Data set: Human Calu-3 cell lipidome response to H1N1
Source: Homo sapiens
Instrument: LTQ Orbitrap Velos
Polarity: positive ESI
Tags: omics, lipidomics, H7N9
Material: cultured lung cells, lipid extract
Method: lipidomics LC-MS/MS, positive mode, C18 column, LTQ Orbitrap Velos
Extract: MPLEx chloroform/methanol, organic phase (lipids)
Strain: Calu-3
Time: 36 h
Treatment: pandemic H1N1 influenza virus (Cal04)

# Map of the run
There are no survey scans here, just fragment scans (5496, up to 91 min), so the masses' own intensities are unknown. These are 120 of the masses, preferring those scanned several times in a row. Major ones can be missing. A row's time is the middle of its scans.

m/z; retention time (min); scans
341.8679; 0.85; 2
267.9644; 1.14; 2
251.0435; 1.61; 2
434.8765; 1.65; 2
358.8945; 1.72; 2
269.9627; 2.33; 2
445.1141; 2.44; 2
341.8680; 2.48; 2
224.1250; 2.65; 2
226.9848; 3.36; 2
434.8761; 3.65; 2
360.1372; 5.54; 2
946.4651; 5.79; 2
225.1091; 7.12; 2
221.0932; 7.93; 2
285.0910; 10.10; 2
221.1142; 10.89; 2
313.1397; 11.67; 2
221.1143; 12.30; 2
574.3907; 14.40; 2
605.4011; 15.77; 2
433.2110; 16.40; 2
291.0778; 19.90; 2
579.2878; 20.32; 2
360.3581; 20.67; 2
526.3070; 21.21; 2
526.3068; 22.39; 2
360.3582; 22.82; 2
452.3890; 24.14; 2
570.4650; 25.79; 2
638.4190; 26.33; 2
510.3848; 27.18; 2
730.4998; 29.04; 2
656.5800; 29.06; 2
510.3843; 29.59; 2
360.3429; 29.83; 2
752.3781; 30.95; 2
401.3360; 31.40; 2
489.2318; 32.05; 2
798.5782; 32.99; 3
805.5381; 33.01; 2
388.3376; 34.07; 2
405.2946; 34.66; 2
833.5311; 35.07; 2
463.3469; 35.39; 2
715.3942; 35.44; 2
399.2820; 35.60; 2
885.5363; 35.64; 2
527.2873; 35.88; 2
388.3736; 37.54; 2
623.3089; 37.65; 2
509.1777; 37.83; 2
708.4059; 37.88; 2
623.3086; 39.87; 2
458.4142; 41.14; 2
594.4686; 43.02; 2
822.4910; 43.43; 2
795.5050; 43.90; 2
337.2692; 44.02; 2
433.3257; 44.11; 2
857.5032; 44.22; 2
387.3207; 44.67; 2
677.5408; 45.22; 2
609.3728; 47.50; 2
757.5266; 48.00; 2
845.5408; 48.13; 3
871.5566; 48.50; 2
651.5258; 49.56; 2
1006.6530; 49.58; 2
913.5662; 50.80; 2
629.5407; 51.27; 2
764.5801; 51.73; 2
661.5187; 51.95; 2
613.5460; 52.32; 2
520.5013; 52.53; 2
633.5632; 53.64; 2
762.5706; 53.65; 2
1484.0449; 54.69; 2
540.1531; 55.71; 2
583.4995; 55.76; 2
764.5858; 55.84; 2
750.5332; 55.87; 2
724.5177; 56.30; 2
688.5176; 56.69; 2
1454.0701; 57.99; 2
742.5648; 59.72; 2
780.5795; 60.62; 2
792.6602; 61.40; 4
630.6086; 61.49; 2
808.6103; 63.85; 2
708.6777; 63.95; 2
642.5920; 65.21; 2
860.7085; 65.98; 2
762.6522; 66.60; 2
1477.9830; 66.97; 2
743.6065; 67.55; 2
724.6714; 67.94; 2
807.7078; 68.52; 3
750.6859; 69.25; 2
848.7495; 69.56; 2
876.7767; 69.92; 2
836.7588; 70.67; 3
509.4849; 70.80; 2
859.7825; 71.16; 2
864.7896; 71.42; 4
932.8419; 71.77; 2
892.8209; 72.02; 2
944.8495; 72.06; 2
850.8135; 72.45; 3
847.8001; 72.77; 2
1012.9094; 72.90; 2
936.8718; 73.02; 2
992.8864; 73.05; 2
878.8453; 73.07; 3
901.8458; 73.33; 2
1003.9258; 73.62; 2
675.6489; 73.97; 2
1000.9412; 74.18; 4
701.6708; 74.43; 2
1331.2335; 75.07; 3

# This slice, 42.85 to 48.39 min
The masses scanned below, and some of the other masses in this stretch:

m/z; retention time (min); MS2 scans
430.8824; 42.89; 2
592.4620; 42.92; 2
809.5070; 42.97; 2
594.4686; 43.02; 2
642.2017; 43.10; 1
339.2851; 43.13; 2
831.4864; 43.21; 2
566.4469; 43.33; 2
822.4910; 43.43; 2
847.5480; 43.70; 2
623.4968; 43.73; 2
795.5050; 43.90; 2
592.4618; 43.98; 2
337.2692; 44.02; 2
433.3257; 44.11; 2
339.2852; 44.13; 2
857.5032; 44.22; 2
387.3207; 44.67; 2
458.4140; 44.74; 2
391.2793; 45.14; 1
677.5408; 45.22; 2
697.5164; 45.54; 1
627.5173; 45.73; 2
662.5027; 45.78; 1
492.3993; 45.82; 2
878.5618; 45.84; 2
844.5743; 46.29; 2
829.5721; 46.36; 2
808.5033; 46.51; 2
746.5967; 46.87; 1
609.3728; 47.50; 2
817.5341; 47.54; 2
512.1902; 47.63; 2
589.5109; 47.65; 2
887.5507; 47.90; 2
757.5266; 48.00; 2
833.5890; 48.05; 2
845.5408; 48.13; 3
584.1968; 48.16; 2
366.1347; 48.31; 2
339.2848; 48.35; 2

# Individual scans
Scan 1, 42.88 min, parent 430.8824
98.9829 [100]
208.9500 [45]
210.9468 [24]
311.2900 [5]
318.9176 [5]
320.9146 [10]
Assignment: Reads as inorganic or metal-containing ion. Confidence 0.80.

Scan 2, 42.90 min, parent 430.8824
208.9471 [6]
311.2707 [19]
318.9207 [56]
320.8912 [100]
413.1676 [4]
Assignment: Reads as inorganic or metal-containing ion. This scan alone may not settle the call. Confidence 0.78.

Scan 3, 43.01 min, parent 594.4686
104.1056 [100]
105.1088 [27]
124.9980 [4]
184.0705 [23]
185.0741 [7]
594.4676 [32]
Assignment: Tentative composition C32H67NO6P+. What was isolated is the M+2 isotope of that ion.

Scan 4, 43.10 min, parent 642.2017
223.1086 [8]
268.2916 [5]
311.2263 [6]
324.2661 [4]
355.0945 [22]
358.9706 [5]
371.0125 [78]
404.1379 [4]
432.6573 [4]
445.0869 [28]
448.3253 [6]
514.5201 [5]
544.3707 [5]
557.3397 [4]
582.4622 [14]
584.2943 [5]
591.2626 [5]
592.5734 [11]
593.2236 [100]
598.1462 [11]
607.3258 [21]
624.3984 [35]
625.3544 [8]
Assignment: Tentative composition C28H36NO16+. This scan alone may not settle the call.

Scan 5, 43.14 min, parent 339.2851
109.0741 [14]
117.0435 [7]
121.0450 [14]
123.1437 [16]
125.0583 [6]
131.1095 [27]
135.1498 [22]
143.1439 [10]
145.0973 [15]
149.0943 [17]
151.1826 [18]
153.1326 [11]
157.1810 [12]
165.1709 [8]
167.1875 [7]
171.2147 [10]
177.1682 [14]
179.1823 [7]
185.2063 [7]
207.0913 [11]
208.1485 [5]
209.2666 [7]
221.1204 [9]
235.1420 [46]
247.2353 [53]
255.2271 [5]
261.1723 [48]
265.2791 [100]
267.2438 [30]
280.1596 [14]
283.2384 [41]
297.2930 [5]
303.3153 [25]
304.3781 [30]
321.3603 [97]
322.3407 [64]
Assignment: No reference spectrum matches. No confident formula.

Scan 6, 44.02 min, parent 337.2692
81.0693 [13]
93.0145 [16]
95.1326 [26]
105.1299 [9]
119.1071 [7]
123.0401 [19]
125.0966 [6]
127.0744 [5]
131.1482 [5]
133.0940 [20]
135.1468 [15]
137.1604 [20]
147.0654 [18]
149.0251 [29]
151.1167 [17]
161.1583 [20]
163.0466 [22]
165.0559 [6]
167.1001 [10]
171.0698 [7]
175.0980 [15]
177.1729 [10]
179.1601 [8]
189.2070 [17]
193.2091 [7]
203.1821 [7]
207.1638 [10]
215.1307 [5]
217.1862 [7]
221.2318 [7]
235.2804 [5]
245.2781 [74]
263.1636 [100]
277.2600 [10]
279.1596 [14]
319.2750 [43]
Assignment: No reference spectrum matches. No confident formula. Fragments with one fitting formula: 125.0966 C8H13O+, 119.1071 C6H15O2+, 81.0693 C6H9+.

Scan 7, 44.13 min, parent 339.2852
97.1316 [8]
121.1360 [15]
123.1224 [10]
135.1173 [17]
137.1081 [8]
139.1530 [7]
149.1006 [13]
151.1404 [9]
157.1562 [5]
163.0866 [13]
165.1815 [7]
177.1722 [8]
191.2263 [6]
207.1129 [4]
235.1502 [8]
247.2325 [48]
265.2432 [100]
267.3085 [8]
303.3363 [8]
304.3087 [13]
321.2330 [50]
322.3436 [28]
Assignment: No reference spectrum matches. No confident formula. Fragments with one fitting formula: 137.1081 C8H13N2+, 135.1173 C10H15+.

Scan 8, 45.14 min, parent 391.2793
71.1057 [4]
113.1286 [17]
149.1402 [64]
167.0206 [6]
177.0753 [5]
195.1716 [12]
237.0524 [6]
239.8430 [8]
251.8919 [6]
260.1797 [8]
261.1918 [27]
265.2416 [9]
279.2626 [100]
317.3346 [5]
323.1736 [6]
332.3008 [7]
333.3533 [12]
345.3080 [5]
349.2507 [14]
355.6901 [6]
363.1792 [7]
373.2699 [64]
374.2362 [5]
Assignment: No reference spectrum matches. No confident formula. Neutral losses: H2O to 373.2699. Fragments with one fitting formula: 149.1402 C5H17N4O+.

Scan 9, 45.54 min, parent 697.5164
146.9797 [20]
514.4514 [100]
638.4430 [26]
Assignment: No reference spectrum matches. Candidate ion formulas, none certain: C42H69N2O6+, score 0.17. Neutral losses: C3H9N to 638.4430.

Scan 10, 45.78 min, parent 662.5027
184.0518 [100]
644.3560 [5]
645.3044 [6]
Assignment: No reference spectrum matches. Candidate ion formulas, none certain: C36H72NO7S+, score 0.09.

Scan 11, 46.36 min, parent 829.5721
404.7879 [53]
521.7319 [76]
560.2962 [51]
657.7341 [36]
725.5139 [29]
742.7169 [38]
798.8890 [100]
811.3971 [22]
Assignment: Tentative composition C42H83N2NaO10P+. Another ion of the same compound would help confirm this.

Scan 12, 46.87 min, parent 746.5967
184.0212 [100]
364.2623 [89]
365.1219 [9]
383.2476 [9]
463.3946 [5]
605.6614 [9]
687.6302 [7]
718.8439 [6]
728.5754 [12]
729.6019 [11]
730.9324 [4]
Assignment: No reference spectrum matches. Candidate ion formulas, none certain: C42H86NO5P2+, score 0.09.

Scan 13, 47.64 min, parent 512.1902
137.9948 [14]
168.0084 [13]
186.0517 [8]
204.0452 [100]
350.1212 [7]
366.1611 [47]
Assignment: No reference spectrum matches. Candidate ion formulas, none certain: C20H35NO12P+, score 0.14; C25H31NNaO9+, score 0.11.

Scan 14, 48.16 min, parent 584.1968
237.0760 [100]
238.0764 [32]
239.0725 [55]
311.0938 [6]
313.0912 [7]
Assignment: Tentative composition C26H34NO14+. Confidence 0.76.
Fragment ions:
313.0912: C14H17O8+
237.0760: C12H13O5+

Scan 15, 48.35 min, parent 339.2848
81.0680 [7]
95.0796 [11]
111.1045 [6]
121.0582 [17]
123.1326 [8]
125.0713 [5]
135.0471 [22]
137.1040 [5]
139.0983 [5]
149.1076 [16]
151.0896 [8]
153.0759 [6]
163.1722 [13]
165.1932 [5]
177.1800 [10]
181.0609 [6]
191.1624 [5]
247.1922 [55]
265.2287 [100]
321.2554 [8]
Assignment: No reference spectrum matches. No confident formula. Fragments with one fitting formula: 125.0713 C6H9N2O+.

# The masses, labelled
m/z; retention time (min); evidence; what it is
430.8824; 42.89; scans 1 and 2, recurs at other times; probably an inorganic or metal-containing ion (perhaps background, or a peak's tail)
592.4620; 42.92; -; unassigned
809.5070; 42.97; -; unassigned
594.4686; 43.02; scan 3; perhaps an isotope peak of C32H67NO6P+
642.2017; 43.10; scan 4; tentatively C28H36NO16+
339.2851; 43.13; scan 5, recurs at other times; unassigned (perhaps background, or a peak's tail)
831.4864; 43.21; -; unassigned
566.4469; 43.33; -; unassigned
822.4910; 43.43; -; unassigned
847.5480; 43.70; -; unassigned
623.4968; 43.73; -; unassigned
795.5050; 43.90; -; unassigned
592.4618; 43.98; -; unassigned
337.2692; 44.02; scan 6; unassigned
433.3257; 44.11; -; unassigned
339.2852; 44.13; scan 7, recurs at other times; unassigned (perhaps background, or a peak's tail)
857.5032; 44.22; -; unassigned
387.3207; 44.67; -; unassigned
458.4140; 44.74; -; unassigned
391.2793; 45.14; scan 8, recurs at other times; unassigned (perhaps background, or a peak's tail)
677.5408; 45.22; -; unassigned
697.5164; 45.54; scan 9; unassigned
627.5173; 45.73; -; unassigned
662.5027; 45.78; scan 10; unassigned
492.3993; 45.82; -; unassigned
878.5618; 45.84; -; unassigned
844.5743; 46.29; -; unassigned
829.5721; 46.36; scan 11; tentatively C42H83N2NaO10P+
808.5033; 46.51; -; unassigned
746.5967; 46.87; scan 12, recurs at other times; unassigned (perhaps background, or a peak's tail)
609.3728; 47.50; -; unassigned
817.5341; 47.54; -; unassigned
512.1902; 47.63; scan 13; unassigned
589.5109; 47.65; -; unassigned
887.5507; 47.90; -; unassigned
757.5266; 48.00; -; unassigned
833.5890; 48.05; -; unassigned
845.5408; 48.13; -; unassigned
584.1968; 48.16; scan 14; tentatively C26H34NO14+
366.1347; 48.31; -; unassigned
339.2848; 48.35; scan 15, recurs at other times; unassigned (perhaps background, or a peak's tail)